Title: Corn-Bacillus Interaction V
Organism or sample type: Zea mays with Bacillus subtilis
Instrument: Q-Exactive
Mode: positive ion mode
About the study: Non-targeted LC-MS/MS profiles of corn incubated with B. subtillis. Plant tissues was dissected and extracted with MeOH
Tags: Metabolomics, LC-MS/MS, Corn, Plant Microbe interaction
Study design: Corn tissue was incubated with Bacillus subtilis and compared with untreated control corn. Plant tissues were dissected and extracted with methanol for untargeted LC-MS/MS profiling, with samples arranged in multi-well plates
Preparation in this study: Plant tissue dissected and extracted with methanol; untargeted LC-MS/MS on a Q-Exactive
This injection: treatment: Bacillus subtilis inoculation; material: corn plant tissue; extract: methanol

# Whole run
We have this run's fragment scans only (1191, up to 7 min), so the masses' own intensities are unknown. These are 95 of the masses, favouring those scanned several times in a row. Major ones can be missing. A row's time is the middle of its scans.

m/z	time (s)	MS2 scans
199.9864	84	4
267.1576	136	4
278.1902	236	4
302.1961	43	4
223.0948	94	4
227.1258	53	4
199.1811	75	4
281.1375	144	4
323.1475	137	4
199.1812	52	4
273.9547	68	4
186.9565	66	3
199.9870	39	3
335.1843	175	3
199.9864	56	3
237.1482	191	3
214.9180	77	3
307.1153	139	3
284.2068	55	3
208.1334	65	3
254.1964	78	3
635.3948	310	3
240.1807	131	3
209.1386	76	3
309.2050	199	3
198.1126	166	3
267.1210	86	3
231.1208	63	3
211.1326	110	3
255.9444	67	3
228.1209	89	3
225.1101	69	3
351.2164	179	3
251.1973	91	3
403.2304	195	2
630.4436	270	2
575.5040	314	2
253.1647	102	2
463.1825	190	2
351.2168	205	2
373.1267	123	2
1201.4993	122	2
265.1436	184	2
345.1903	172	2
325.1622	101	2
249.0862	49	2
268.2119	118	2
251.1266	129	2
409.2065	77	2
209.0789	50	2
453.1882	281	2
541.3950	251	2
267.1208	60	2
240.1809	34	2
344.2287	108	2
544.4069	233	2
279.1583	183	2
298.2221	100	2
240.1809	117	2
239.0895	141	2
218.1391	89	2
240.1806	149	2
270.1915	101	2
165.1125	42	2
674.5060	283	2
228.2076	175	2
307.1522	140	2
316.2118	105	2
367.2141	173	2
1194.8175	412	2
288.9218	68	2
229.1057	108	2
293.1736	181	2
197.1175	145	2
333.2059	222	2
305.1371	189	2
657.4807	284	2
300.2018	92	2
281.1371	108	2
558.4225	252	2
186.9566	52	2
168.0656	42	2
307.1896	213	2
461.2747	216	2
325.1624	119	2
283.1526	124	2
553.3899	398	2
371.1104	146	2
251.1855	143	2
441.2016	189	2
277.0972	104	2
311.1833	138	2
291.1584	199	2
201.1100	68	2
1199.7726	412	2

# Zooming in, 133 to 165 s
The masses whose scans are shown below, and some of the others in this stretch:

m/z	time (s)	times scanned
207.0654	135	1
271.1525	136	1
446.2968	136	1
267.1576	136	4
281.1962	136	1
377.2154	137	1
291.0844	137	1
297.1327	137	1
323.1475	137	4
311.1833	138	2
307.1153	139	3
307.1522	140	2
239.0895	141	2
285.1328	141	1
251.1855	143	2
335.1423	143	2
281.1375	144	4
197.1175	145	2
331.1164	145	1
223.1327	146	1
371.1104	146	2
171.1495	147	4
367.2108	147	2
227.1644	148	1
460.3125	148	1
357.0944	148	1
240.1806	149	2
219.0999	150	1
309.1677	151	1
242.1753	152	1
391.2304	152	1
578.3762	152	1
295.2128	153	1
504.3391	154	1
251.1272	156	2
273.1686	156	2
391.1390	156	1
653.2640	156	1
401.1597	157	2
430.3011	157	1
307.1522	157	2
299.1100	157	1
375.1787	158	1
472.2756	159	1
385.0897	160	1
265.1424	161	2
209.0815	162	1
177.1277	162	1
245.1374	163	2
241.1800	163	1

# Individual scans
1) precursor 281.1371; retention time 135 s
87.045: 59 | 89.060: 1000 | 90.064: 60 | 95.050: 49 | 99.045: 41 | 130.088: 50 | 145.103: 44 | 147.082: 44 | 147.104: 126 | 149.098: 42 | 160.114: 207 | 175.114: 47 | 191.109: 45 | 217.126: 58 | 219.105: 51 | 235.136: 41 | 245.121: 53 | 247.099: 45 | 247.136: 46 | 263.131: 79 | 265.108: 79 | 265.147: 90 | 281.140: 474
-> Ion formula probably C15H21O5+. This scan alone may not settle the call.
Fragment ions:
- m/z 281.140 C15H21O5+ (precursor)
- m/z 265.108 C14H17O5+ (CH4 lost)
- m/z 95.050 C6H7O+
- m/z 89.060 C4H9O2+
- m/z 87.045 C4H7O2+
Possible structures for C15H20O5 [M+H]+ (probability):
- 0.08 C=C1C(=O)OC2C1CCC(C)C1(CCC(=O)O1)C2(C)O
- 0.04 C=C1C(=O)OC2C1CCC(C)C1(O)CCC(=O)OC21C
- 0.03 C=C1C(=O)OC2C1CC(O)C1(C)OC1CCC1(C)OC21
- 0.85 none of these

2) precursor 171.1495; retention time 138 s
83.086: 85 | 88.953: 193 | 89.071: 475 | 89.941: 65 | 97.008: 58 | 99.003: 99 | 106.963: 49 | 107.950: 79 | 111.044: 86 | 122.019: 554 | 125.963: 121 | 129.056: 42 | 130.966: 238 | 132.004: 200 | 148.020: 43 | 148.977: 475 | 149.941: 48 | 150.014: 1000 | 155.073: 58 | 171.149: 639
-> Ion formula probably C9H19N2O+. Another ion of the same compound would help confirm this. Much of the strong signal is not assigned to this ion.

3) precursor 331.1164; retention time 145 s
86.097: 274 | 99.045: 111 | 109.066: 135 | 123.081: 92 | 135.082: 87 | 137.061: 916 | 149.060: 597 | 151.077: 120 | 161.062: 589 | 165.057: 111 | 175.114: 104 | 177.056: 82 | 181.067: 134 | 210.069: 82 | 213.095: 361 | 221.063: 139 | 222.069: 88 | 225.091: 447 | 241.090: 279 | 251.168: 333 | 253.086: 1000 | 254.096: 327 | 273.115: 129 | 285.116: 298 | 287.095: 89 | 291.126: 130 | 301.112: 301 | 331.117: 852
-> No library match. No formula scored well. Low-mass fragments fit 123.081 C8H11O+.

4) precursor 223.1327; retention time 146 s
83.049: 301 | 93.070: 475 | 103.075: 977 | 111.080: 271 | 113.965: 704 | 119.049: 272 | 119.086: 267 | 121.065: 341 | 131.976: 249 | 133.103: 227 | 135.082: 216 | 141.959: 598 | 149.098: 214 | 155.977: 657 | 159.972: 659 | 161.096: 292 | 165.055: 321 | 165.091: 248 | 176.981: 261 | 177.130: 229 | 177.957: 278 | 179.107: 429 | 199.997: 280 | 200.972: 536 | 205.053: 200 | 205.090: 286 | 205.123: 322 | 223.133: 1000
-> Ion formula C13H19O3+; adduct and structure open. This scan alone may not settle the call.

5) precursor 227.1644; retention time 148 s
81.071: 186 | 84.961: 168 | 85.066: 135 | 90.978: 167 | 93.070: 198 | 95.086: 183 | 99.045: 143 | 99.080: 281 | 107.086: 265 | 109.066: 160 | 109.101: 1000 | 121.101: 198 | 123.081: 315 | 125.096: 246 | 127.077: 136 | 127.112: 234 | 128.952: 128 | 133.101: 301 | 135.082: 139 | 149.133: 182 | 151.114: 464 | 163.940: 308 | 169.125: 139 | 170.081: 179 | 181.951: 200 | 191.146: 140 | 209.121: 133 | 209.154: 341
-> Ion C13H23O3+, likely [M+H]+ of C13H22O3; structure open.
Fragment ions:
- m/z 209.154 C13H21O2+ (H2O lost)
- m/z 149.133 C11H17+ (C2H6O3 lost)
- m/z 133.101 C10H13+
- m/z 127.112 C8H15O+
- m/z 125.096 C8H13O+
- m/z 123.081 C8H11O+
- m/z 121.101 C9H13+
- m/z 109.101 C8H13+
- m/z 107.086 C8H11+
- m/z 99.080 C6H11O+
- m/z 99.045 C5H7O2+
- m/z 95.086 C7H11+
- m/z 93.070 C7H9+
- m/z 85.066 C5H9O+
- m/z 81.071 C6H9+
Possible structures for C13H22O3 [M+H]+ (probability):
- 0.19 6,6-dimethyl-2,5,10-undecanetrione, CC(=O)CCCC(C)(C)C(=O)CCC(C)=O
- 0.81 none of these

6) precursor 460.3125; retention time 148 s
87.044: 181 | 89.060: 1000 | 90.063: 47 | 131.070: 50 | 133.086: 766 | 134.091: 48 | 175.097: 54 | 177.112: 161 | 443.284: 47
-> [M+NH4]+ of C20H42O10; best candidate, uncertain: PEG-10EO, CCOCCOCCOCCOCCOCCOCCOCCOCCOCCO.
Fragment ions:
- m/z 443.284 C20H43O10+ (NH3 lost)
- m/z 177.112 C8H17O4+
- m/z 175.097 C8H15O4+
- m/z 133.086 C6H13O3+
- m/z 131.070 C6H11O3+
- m/z 89.060 C4H9O2+
- m/z 87.044 C4H7O2+
Possible structures for C20H42O10 [M+NH4]+ (probability):
- 0.53 PEG-10EO, CCOCCOCCOCCOCCOCCOCCOCCOCCOCCO
- 0.47 none of these

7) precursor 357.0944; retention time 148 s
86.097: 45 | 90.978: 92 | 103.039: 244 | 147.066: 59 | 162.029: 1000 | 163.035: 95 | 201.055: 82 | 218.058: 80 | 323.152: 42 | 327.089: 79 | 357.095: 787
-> Ion formula probably C17H18NaO7+.
Fragment ions:
- m/z 357.095 C17H18NaO7+ (precursor)
- m/z 201.055 C12H9O3+
- m/z 162.029 C7H7NaO3+•
- m/z 147.066 C6H11O4+
- m/z 103.039 C4H7O3+

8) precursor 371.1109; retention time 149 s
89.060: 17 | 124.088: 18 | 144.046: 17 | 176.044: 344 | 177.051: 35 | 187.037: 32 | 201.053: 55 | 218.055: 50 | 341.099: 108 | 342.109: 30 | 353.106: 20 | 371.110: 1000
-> Ion C18H20NaO7+, likely [M+Na]+ of C18H20O7; structure open.
Fragment ions:
- m/z 371.110 C18H20NaO7+ (precursor)
- m/z 341.099 C17H18NaO6+ (CH2O lost)
- m/z 218.055 C10H11NaO4+•
- m/z 201.053 C10H10NaO3+
- m/z 187.037 C9H8NaO3+
- m/z 176.044 C8H9NaO3+•
- m/z 89.060 C4H9O2+

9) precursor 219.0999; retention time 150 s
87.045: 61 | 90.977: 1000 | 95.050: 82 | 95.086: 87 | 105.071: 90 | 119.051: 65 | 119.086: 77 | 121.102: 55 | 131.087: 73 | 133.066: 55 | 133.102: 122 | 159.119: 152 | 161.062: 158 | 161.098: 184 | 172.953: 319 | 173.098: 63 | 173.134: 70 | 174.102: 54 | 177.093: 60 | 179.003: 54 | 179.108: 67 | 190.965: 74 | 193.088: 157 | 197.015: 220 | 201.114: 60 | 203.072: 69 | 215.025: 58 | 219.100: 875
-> Ion formula C11H16NaO3+; adduct and structure open. Another ion of the same compound would help confirm this. Much of the strong signal is not assigned to this ion.

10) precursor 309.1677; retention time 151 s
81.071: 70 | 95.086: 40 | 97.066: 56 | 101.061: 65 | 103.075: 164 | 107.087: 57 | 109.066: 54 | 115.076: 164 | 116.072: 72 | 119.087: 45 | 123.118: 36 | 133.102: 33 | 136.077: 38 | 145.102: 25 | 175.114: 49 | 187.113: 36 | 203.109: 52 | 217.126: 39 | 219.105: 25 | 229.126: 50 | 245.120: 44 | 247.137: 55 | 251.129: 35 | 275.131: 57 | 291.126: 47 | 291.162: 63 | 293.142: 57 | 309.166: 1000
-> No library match. No formula scored well. Low-mass fragments fit 115.076 C6H11O2+, 103.075 C5H11O2+, 95.086 C7H11+, 81.071 C6H9+.

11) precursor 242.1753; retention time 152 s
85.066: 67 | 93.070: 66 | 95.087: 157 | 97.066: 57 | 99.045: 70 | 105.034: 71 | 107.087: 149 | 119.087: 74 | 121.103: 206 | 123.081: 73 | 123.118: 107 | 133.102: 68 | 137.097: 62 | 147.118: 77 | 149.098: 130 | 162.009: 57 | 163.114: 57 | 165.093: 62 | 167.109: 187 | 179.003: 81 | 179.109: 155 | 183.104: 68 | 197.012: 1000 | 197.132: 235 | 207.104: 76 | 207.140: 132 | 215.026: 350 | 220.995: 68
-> Ion formula probably C13H24NO3+. Much of the strong signal is not assigned to this ion.

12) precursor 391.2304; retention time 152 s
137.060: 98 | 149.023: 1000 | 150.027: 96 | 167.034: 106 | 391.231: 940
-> Ion formula C17H36NaO8+; adduct and structure open. Another ion of the same compound would help confirm this.

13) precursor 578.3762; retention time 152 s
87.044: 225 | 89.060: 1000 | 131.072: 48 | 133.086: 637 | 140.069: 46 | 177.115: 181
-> Ion C25H56NO13+, likely [M+NH4]+ of C25H52O13; structure open.
Fragment ions:
- m/z 177.115 C11H15NO+•
- m/z 133.086 C6H13O3+
- m/z 89.060 C4H9O2+
- m/z 87.044 C4H7O2+
Possible structures for C25H52O13 [M+NH4]+ (probability):
- 0.19 COCCOCCOCCOCCOCCOCCOCCOCCOCCOCCOCCOCCO
- 0.11 CC(O)COCCOCCOCCOCCOCCOCCOCCOCCOCCOCCOCCO
- 0.70 none of these

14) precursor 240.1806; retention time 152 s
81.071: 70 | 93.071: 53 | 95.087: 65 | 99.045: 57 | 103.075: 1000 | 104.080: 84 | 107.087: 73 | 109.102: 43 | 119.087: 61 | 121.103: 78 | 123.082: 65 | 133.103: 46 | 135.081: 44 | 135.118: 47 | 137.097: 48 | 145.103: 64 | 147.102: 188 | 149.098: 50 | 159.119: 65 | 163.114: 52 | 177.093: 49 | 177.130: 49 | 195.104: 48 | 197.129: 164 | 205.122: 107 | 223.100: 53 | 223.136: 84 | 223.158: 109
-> Likely Tetraglyme, COCCOCCOCCOCCOC (C10H22O5, [M+NH4]+). This scan alone may not settle the call.
Fragment ions:
- m/z 147.102 C7H15O3+
- m/z 109.102 C8H13+
- m/z 103.075 C5H11O2+
- m/z 95.087 C7H11+
- m/z 93.071 C7H9+
- m/z 81.071 C6H9+
Possible structures for C10H22O5 [M+NH4]+ (probability):
- 0.88 Tetraglyme, COCCOCCOCCOCCOC
- 0.12 none of these

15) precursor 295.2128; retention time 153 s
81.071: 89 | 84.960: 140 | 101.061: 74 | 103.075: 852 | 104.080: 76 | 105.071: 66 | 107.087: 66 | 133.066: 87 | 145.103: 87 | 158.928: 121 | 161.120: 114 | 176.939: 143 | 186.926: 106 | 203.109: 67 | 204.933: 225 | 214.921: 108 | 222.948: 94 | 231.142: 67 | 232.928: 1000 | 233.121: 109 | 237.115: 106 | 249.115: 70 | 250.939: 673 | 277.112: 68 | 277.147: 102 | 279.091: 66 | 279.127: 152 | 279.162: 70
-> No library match. No formula scored well. Low-mass fragments fit 103.075 C5H11O2+.

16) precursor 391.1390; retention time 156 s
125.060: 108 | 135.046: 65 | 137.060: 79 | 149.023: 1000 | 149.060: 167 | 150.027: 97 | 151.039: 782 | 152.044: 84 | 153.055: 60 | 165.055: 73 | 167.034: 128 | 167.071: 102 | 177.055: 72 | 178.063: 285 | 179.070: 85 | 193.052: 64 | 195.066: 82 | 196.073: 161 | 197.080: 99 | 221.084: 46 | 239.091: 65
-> Ion C20H23O8+, likely [M+H]+ of C20H22O8; structure open.
Fragment ions:
- m/z 239.091 C12H15O5+
- m/z 197.080 C10H13O4+
- m/z 196.073 C10H12O4+•
- m/z 195.066 C10H11O4+
- m/z 179.070 C10H11O3+
- m/z 178.063 C10H10O3+•
- m/z 177.055 C10H9O3+
- m/z 167.071 C9H11O3+
- m/z 167.034 C8H7O4+
- m/z 165.055 C9H9O3+
- m/z 153.055 C8H9O3+
- m/z 151.039 C8H7O3+
- m/z 149.060 C9H9O2+
- m/z 149.023 C8H5O3+
- m/z 137.060 C8H9O2+
- m/z 125.060 C7H9O2+

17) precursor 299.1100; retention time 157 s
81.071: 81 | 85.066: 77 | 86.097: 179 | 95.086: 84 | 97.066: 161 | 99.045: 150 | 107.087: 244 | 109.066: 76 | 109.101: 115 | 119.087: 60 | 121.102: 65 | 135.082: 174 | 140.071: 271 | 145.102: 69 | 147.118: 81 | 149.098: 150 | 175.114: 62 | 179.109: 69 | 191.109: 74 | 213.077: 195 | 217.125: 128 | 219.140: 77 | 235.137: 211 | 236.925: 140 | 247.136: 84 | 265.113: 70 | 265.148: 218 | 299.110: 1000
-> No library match. No formula scored well. Low-mass fragments fit 140.071 C7H10NO2+, 109.101 C8H13+, 95.086 C7H11+, 85.066 C5H9O+, 81.071 C6H9+.

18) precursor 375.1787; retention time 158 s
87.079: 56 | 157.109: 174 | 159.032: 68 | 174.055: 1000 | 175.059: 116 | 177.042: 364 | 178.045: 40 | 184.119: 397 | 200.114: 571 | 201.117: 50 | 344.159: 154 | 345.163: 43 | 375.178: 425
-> Ion formula probably C17H23N6O4+.
Fragment ions:
- m/z 375.178 C17H23N6O4+ (precursor)
- m/z 344.159 C16H20N6O3+•
- m/z 200.114 C7H14N5O2+
- m/z 184.119 C7H14N5O+
- m/z 177.042 C9H7NO3+•
- m/z 174.055 C10H8NO2+
- m/z 157.109 C6H13N4O+

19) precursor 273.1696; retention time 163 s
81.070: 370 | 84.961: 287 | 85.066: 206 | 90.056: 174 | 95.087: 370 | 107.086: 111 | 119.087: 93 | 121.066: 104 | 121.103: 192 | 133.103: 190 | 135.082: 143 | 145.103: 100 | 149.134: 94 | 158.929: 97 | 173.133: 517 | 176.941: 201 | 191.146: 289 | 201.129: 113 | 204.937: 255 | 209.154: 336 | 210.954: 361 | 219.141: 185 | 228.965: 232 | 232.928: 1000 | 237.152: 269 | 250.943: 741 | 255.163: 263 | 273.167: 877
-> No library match. No formula scored well. Precursor loses CH2O2 + H2O to 209.154. Low-mass fragments fit 81.070 C6H9+.

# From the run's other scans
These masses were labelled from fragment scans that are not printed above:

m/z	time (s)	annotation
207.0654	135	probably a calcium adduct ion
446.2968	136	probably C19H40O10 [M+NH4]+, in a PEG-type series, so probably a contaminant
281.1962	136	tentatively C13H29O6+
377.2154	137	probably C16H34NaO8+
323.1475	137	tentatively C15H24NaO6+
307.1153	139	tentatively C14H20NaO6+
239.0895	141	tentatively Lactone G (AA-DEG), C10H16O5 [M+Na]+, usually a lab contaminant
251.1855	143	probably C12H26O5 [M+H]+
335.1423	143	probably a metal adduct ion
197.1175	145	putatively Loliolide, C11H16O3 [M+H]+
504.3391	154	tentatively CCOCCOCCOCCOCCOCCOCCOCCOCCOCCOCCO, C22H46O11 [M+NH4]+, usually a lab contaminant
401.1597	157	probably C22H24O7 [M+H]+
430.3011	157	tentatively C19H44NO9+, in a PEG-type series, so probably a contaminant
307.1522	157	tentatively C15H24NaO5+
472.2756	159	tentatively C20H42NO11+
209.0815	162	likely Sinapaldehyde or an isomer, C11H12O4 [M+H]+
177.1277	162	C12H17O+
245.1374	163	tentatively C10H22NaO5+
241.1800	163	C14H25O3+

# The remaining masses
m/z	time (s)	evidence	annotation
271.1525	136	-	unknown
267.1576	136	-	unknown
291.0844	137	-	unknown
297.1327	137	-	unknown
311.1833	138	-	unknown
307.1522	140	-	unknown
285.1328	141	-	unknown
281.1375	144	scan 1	tentatively C15H21O5+
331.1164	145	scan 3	unknown
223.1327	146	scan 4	probably C13H19O3+
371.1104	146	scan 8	probably C18H20O7 [M+Na]+
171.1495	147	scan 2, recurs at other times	tentatively C9H19N2O+ (the spectrum may be mixed) (perhaps background, or a peak's tail)
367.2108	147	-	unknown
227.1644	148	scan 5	probably C13H22O3 [M+H]+
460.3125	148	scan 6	tentatively PEG-10EO, C20H42O10 [M+NH4]+, usually a lab contaminant
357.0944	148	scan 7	tentatively C17H18NaO7+
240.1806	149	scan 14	likely Tetraglyme, C10H22O5 [M+NH4]+, usually a lab contaminant
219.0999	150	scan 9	probably C11H16NaO3+ (the spectrum may be mixed)
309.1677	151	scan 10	unknown
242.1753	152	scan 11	tentatively C13H24NO3+ (the spectrum may be mixed)
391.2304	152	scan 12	probably C17H36NaO8+
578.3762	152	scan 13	probably C25H52O13 [M+NH4]+, in a PEG-type series, so probably a contaminant
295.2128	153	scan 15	unknown
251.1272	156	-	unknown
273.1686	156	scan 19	unknown
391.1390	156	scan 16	probably C20H22O8 [M+H]+
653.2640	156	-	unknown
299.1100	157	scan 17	unknown
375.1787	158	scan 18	tentatively C17H23N6O4+
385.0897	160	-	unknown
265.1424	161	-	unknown